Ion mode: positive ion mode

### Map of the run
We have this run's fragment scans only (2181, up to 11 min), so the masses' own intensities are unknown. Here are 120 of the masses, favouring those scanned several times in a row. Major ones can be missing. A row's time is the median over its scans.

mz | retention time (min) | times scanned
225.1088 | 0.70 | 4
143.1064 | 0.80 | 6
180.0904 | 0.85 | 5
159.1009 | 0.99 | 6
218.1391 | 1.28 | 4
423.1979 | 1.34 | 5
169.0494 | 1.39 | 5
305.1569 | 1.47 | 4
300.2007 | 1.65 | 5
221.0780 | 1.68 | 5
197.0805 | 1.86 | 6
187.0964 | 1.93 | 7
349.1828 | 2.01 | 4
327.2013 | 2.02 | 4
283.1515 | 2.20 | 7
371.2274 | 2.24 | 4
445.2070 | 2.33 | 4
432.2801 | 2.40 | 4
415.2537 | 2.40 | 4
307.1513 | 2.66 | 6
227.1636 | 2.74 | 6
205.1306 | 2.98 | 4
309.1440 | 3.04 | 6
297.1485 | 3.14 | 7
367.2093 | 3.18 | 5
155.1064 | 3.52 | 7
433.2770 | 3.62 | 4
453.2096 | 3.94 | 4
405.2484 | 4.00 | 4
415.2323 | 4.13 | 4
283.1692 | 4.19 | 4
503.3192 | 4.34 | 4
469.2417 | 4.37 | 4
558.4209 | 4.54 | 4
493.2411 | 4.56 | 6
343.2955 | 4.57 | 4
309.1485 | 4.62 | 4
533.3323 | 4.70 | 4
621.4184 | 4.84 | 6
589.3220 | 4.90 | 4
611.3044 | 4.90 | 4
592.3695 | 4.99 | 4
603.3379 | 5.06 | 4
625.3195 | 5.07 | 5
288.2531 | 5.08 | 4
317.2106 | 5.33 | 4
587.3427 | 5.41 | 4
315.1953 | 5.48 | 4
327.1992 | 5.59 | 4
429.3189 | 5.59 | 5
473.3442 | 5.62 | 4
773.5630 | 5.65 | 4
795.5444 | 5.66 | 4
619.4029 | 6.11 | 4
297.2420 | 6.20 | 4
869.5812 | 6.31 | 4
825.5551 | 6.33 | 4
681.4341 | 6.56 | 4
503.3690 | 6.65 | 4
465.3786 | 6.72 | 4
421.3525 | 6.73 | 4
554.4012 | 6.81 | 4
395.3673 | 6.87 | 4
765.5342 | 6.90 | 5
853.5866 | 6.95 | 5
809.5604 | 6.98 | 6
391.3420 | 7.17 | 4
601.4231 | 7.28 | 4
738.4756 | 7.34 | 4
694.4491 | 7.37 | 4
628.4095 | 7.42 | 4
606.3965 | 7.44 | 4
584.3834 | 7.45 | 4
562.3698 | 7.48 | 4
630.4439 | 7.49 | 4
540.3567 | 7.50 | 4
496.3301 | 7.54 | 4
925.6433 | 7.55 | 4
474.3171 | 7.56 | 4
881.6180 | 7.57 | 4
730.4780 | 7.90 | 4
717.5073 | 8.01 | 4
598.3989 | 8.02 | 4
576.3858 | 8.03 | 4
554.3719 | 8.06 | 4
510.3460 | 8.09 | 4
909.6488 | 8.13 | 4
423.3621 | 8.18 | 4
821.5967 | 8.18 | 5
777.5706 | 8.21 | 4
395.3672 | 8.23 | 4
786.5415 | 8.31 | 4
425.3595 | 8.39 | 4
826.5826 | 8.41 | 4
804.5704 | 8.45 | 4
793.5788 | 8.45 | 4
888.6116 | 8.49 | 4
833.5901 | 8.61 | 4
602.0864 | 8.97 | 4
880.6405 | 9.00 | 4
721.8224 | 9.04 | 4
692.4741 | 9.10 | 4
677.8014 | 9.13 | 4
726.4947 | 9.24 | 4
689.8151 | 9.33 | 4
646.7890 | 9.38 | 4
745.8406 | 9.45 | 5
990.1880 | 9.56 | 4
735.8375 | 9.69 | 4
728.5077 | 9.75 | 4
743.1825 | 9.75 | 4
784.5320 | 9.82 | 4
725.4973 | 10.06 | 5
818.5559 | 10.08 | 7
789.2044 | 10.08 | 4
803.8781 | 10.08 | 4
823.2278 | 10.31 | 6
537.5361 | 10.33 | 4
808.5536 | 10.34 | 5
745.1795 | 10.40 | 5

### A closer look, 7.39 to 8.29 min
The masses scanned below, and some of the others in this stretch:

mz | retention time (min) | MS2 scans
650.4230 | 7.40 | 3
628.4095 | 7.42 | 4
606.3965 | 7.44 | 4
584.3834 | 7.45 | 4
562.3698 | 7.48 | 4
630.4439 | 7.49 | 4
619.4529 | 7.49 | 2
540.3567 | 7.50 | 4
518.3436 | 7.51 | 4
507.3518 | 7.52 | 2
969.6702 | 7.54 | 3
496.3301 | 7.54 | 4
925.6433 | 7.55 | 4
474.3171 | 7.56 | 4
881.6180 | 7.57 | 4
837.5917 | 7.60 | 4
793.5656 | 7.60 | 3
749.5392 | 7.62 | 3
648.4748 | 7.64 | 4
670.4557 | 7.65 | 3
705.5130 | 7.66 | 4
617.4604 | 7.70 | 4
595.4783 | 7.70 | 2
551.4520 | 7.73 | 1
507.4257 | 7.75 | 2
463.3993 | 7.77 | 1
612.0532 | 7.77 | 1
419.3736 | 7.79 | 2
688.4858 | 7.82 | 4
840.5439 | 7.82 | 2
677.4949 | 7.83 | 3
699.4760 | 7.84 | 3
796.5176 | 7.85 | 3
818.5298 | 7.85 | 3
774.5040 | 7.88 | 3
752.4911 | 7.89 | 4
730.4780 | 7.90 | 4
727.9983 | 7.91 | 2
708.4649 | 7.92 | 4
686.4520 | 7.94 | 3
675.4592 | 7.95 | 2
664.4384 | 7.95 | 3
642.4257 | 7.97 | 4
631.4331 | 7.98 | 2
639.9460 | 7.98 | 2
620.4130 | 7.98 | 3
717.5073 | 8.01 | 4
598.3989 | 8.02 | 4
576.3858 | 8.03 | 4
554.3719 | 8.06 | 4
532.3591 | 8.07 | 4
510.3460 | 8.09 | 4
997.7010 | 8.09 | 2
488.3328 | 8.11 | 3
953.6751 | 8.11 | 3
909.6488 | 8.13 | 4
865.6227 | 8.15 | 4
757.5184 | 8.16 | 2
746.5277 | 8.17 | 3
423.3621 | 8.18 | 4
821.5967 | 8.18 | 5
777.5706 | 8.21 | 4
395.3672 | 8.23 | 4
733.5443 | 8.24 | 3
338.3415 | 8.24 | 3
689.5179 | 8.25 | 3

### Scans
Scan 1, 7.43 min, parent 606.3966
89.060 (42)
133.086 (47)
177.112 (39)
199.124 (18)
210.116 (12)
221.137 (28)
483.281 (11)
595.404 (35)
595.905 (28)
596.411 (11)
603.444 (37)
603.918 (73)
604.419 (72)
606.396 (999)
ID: By mass alone: 133.086 C6H13O3+, 89.060 C4H9O2+. Often a marker: 133.086 (polyethylene glycol unit), 89.060 (polyethylene glycol unit); isomers are possible.

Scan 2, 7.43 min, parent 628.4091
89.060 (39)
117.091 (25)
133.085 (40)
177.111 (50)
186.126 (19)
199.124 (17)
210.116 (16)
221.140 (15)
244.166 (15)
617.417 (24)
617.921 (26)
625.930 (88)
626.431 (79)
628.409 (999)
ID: Best ion formula, uncertain: C30H62NO10S+. A better scan would help confirm this.

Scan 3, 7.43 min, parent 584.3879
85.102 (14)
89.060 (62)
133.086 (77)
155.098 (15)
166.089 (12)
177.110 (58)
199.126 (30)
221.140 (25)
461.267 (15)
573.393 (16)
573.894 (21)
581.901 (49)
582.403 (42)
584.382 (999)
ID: By mass alone: 133.086 C6H13O3+, 89.060 C4H9O2+. Often a marker: 133.086 (polyethylene glycol unit), 89.060 (polyethylene glycol unit); isomers are possible.

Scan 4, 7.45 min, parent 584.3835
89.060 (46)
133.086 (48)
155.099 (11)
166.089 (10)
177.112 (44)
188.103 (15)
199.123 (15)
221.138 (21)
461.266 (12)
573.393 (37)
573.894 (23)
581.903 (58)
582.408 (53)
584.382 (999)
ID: By mass alone: 133.086 C6H13O3+. Often a marker: 133.086 (polyethylene glycol unit); isomers are possible.

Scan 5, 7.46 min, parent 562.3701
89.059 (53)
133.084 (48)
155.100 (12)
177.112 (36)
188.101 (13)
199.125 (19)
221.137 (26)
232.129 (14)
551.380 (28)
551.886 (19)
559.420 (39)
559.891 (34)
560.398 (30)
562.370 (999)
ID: By mass alone: 89.059 C4H9O2+. Often a marker: 89.059 (polyethylene glycol unit); isomers are possible.

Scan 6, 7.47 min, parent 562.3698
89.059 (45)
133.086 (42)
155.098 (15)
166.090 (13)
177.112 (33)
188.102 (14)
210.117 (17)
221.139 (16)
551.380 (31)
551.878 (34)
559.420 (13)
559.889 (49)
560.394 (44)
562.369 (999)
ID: By mass alone: 133.086 C6H13O3+, 89.059 C4H9O2+. Often a marker: 133.086 (polyethylene glycol unit), 89.059 (polyethylene glycol unit); isomers are possible.

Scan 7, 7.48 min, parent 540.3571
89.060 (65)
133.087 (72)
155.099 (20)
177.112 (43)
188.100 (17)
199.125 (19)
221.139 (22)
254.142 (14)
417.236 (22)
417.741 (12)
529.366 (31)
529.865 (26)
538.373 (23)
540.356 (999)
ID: By mass alone: 89.060 C4H9O2+. Often a marker: 89.060 (polyethylene glycol unit); isomers are possible.

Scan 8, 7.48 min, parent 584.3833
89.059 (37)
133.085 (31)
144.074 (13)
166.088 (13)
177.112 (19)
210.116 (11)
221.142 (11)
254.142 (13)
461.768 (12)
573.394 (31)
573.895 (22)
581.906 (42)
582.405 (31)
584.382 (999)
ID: By mass alone: 89.059 C4H9O2+. Often a marker: 89.059 (polyethylene glycol unit); isomers are possible.

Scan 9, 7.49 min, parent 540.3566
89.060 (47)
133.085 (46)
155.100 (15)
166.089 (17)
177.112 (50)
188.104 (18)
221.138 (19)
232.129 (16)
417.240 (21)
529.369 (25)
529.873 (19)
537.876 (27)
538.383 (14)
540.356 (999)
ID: By mass alone: 89.060 C4H9O2+. Often a marker: 89.060 (polyethylene glycol unit); isomers are possible.

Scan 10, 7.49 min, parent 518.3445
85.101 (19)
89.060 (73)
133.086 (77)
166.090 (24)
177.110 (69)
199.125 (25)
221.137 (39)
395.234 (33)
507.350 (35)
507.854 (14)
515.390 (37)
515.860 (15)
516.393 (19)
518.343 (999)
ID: By mass alone: 133.086 C6H13O3+, 89.060 C4H9O2+, 85.101 C6H13+. Often a marker: 133.086 (polyethylene glycol unit), 89.060 (polyethylene glycol unit); isomers are possible.

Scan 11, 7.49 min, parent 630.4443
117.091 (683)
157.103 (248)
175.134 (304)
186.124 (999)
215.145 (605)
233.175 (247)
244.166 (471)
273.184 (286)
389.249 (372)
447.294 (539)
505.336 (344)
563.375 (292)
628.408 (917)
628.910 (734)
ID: By mass alone: 117.091 C6H13O2+.

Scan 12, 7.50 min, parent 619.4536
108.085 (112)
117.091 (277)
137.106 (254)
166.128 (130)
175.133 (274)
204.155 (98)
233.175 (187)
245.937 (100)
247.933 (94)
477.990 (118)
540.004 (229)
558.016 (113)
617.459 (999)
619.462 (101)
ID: By mass alone: 137.106 C8H13N2+, 117.091 C6H13O2+.

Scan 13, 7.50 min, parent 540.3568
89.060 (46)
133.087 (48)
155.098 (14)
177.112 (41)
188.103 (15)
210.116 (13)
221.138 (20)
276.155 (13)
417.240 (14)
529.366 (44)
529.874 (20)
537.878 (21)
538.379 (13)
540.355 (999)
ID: Unassigned.

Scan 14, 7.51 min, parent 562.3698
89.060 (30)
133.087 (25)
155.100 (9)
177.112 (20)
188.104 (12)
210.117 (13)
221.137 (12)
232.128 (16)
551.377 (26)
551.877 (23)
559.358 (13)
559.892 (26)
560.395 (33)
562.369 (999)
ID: By mass alone: 89.060 C4H9O2+. Often a marker: 89.060 (polyethylene glycol unit); isomers are possible.

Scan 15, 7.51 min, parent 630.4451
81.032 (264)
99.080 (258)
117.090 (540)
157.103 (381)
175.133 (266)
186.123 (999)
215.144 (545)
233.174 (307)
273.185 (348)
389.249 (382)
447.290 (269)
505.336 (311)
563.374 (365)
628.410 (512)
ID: By mass alone: 99.080 C6H11O+.

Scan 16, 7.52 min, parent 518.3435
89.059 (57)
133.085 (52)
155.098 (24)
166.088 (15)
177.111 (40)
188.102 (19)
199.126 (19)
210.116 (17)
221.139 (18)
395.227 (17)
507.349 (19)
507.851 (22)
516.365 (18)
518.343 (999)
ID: By mass alone: 89.059 C4H9O2+. Often a marker: 89.059 (polyethylene glycol unit); isomers are possible.

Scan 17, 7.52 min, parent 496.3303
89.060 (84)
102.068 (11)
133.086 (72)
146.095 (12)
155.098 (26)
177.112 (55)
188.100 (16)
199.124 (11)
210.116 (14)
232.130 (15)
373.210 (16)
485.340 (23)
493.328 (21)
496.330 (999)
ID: By mass alone: 133.086 C6H13O3+, 89.060 C4H9O2+. Often a marker: 133.086 (polyethylene glycol unit), 89.060 (polyethylene glycol unit); isomers are possible.

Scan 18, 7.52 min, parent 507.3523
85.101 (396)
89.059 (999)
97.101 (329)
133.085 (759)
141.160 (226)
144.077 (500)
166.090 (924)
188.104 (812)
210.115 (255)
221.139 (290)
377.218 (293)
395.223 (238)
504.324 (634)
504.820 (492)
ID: By mass alone: 97.101 C7H13+, 89.059 C4H9O2+, 85.101 C6H13+. Often a marker: 89.059 (polyethylene glycol unit); isomers are possible.

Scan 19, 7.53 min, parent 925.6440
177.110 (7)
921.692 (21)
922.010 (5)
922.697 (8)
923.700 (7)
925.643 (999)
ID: Best ion formula, uncertain: C46H94NaO16+. Another ion of the same compound would help confirm this.

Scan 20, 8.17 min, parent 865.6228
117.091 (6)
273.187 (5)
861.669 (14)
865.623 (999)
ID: Best ion formula, uncertain: C44H90NaO14+. Another ion of the same compound would help confirm this.

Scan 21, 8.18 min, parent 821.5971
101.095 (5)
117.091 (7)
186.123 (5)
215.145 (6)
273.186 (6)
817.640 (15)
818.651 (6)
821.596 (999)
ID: Best ion formula, uncertain: C42H86NaO13+. Another ion of the same compound would help confirm this.

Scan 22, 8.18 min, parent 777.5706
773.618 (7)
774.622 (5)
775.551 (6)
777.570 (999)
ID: Best ion formula, uncertain: C40H82NaO12+. Another ion of the same compound would help confirm this.

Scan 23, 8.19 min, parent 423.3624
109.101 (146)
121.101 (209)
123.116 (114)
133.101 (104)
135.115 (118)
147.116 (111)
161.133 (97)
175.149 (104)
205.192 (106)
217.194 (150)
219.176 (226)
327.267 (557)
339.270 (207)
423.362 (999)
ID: Ion C30H47O+, likely [M+H]+ of C30H46O; structure open.
Peak formulas, by exact mass:
- 423.362 = C30H47O+ (precursor)
- 327.267 = C23H35O+ (C7H12 lost)
- 217.194 = C16H25+
- 175.149 = C13H19+
- 161.133 = C12H17+
- 147.116 = C11H15+
- 133.101 = C10H13+
- 123.116 = C9H15+
- 121.101 = C9H13+
- 109.101 = C8H13+

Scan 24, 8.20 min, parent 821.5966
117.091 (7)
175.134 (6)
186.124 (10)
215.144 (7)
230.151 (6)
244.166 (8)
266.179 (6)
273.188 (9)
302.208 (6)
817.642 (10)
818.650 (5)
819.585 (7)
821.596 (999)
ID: Best ion formula, uncertain: C42H86NaO13+. Another ion of the same compound would help confirm this.

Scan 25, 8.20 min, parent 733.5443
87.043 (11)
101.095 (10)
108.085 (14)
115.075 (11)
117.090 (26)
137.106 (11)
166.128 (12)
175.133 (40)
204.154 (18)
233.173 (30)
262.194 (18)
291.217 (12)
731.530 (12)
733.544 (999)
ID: Ion C38H78NaO11+, likely [M+Na]+ of C38H78O11; structure open. Another ion of the same compound would help confirm this.
Peak formulas, by exact mass:
- 733.544 = C38H78NaO11+ (precursor)
- 291.217 = C15H31O5+
- 233.173 = C12H25O4+
- 175.133 = C9H19O3+
- 117.090 = C6H13O2+
- 115.075 = C6H11O2+
- 101.095 = C6H13O+
- 87.043 = C4H7O2+

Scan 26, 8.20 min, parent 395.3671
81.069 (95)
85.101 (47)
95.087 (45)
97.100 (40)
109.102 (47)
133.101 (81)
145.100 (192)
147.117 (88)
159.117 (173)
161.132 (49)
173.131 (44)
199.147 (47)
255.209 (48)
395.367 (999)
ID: Best ion formula, uncertain: C29H47+.
Structure candidates, most likely first:
- Ikshusterol, CCC(CCC(C)C1CCC2C3C(O)C=C4CC(O)CCC4(C)C3CCC12C)C(C)C as [M+H-2H2O]+, p=0.19
- Stigmast-4-ene-3,6-diol, CCC(CCC(C)C1CCC2C3CC(O)C4=CC(O)CCC4(C)C3CCC12C)C(C)C as [M+H-2H2O]+, p=0.04
- CCC(CCC(C)C1CCC2C3C=CC4=CC=CCC4(C)C3CCC12C)C(C)C as [M+H]+, p=0.04
- none of these, p=0.73
Peak formulas, by exact mass:
- 395.367 = C29H47+ (precursor)
- 199.147 = C15H19+ (C14H28 lost)
- 173.131 = C13H17+
- 161.132 = C12H17+
- 159.117 = C12H15+
- 147.117 = C11H15+
- 133.101 = C10H13+
- 109.102 = C8H13+
- 97.100 = C7H13+
- 85.101 = C6H13+
- 81.069 = C6H9+

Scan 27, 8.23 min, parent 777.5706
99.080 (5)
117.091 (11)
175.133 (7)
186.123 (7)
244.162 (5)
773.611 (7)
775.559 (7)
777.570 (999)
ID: Best ion formula, uncertain: C40H82NaO12+. Another ion of the same compound would help confirm this.

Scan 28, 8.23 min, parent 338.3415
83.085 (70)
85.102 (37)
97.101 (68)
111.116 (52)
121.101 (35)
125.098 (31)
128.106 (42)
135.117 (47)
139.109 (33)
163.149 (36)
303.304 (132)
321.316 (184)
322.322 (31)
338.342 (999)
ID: A weak lead: FA 22:1 amide, C22H43NO, [M+H]+.

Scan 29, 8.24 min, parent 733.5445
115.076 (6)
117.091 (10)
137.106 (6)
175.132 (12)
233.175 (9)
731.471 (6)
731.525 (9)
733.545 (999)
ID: Ion formula C38H78NaO11+; adduct and structure open. Another ion of the same compound would help confirm this.

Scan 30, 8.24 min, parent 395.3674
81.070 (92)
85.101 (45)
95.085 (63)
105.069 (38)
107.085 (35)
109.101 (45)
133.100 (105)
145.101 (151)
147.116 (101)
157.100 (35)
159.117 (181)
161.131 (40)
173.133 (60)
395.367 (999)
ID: Best ion formula, uncertain: C29H47+.
Structure candidates, most likely first:
- Ikshusterol, CCC(CCC(C)C1CCC2C3C(O)C=C4CC(O)CCC4(C)C3CCC12C)C(C)C as [M+H-2H2O]+, p=0.19
- Stigmast-4-ene-3,6-diol, CCC(CCC(C)C1CCC2C3CC(O)C4=CC(O)CCC4(C)C3CCC12C)C(C)C as [M+H-2H2O]+, p=0.04
- CCC(CCC(C)C1CCC2C3C=CC4=CC=CCC4(C)C3CCC12C)C(C)C as [M+H]+, p=0.04
- none of these, p=0.73
Peak formulas, by exact mass:
- 395.367 = C29H47+ (precursor)
- 161.131 = C12H17+
- 159.117 = C12H15+
- 157.100 = C12H13+
- 147.116 = C11H15+
- 145.101 = C11H13+
- 133.100 = C10H13+
- 109.101 = C8H13+
- 107.085 = C8H11+
- 105.069 = C8H9+
- 95.085 = C7H11+
- 85.101 = C6H13+
- 81.070 = C6H9+

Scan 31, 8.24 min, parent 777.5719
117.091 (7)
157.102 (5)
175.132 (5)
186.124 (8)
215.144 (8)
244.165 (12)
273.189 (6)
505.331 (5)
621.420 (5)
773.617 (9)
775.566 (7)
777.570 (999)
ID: Best ion formula, uncertain: C40H82NaO12+. Another ion of the same compound would help confirm this.

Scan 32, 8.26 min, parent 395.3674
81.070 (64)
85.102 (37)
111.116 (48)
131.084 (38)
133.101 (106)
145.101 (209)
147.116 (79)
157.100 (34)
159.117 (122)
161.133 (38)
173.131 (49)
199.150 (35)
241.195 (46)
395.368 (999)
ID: Best ion formula, uncertain: C29H47+. Likely class: Steroids and steroid derivatives.
Structure candidates, most likely first:
- Ikshusterol, CCC(CCC(C)C1CCC2C3C(O)C=C4CC(O)CCC4(C)C3CCC12C)C(C)C as [M+H-2H2O]+, p=0.19
- Stigmast-4-ene-3,6-diol, CCC(CCC(C)C1CCC2C3CC(O)C4=CC(O)CCC4(C)C3CCC12C)C(C)C as [M+H-2H2O]+, p=0.04
- CCC(CCC(C)C1CCC2C3C=CC4=CC=CCC4(C)C3CCC12C)C(C)C as [M+H]+, p=0.04
- none of these, p=0.73
Peak formulas, by exact mass:
- 395.368 = C29H47+ (precursor)
- 241.195 = C18H25+ (C11H22 lost)
- 159.117 = C12H15+
- 157.100 = C12H13+
- 147.116 = C11H15+
- 145.101 = C11H13+
- 133.101 = C10H13+
- 131.084 = C10H11+
- 111.116 = C8H15+
- 85.102 = C6H13+
- 81.070 = C6H9+

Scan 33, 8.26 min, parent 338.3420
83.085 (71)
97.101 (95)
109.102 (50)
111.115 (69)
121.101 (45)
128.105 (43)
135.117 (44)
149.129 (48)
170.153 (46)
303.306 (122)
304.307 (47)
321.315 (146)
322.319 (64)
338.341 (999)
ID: Ion formula C22H44NO+; adduct and structure open. A better scan would help confirm this.

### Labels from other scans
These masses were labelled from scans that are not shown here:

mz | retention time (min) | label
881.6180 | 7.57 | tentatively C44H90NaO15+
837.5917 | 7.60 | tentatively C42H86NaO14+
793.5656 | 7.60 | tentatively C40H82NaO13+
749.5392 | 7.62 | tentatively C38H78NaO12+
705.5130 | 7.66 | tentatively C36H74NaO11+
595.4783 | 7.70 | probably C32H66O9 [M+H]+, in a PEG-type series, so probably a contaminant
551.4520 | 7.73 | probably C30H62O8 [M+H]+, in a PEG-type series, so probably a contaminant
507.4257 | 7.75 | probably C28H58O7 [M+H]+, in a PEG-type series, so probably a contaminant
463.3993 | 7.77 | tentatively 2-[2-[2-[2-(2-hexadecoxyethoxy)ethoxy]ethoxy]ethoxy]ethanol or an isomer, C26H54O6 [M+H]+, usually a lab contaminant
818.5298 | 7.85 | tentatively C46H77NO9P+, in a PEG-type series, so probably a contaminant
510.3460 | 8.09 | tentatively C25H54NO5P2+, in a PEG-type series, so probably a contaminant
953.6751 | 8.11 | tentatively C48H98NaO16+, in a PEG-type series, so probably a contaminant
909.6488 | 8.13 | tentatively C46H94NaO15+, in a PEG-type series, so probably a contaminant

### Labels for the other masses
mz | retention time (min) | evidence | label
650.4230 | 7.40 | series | likely an ethoxylated polymer, in a series 44.026 Da apart in neutral mass
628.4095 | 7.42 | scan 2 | tentatively C30H62NO10S+, in a PEG-type series, so probably a contaminant
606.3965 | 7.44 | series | likely an ethoxylated polymer, in a series 44.026 Da apart in neutral mass
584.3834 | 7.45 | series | likely an ethoxylated polymer, in a series 44.026 Da apart in neutral mass
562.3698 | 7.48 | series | likely an ethoxylated polymer, in a series 44.026 Da apart in neutral mass
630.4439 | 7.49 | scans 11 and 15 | unassigned
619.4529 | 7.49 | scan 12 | unassigned
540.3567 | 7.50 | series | likely an ethoxylated polymer, in a series 44.026 Da apart in neutral mass
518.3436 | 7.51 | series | likely an ethoxylated polymer, in a series 44.026 Da apart in neutral mass
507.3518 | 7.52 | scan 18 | unassigned
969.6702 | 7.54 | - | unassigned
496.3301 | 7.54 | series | likely an ethoxylated polymer, in a series 44.026 Da apart in neutral mass
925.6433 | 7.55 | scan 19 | tentatively C46H94NaO16+
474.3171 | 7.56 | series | likely an ethoxylated polymer, in a series 44.026 Da apart in neutral mass
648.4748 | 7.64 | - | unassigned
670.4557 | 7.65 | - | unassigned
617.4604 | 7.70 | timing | probably [M+Na]+ of the molecule that gives 595.4783 (C32H66O9), in a PEG-type series, so probably a contaminant
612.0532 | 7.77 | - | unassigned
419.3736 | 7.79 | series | likely an ethoxylated polymer, in a series 44.026 Da apart in neutral mass
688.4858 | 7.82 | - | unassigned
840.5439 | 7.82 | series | likely an ethoxylated polymer, in a series 44.026 Da apart in neutral mass
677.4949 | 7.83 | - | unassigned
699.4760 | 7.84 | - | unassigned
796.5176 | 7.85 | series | likely an ethoxylated polymer, in a series 44.026 Da apart in neutral mass
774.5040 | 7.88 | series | likely an ethoxylated polymer, in a series 44.026 Da apart in neutral mass
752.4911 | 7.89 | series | likely an ethoxylated polymer, in a series 44.026 Da apart in neutral mass
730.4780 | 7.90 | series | likely an ethoxylated polymer, in a series 44.026 Da apart in neutral mass
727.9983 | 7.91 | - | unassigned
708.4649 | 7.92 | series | likely an ethoxylated polymer, in a series 44.026 Da apart in neutral mass
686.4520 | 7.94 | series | likely an ethoxylated polymer, in a series 44.026 Da apart in neutral mass
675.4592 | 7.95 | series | likely an ethoxylated polymer, in a series 44.026 Da apart in neutral mass
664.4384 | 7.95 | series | likely an ethoxylated polymer, in a series 44.026 Da apart in neutral mass
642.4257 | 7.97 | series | likely an ethoxylated polymer, in a series 44.026 Da apart in neutral mass
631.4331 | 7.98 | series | likely an ethoxylated polymer, in a series 44.026 Da apart in neutral mass
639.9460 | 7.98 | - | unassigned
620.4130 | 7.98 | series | likely an ethoxylated polymer, in a series 44.026 Da apart in neutral mass
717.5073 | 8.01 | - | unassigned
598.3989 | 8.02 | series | likely an ethoxylated polymer, in a series 44.026 Da apart in neutral mass
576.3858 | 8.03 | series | likely an ethoxylated polymer, in a series 44.026 Da apart in neutral mass
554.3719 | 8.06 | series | likely an ethoxylated polymer, in a series 44.026 Da apart in neutral mass
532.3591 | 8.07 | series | likely an ethoxylated polymer, in a series 44.026 Da apart in neutral mass
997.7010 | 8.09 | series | likely an ethoxylated polymer, in a series 44.026 Da apart in neutral mass
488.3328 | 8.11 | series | likely an ethoxylated polymer, in a series 44.026 Da apart in neutral mass
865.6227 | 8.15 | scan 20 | tentatively C44H90NaO14+, in a PEG-type series, so probably a contaminant
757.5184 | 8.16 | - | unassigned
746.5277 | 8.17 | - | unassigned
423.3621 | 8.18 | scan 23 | probably C30H46O [M+H]+
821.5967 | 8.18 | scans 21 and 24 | tentatively C42H86NaO13+, in a PEG-type series, so probably a contaminant
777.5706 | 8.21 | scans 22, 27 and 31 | tentatively C40H82NaO12+, in a PEG-type series, so probably a contaminant
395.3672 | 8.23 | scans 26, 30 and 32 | tentatively C29H47+
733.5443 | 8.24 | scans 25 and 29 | probably C38H78O11 [M+Na]+, in a PEG-type series, so probably a contaminant
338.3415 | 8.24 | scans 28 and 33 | tentatively FA 22:1 amide, C22H43NO [M+H]+, usually a lab contaminant
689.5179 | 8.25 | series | likely an ethoxylated polymer, in a series 44.026 Da apart in neutral mass

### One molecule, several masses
- At 7.70 min, 2 masses probably come from one molecule, C32H66O9, in a PEG-type series, so probably a contaminant: 595.4783 [M+H]+ and 617.4604 [M+Na]+.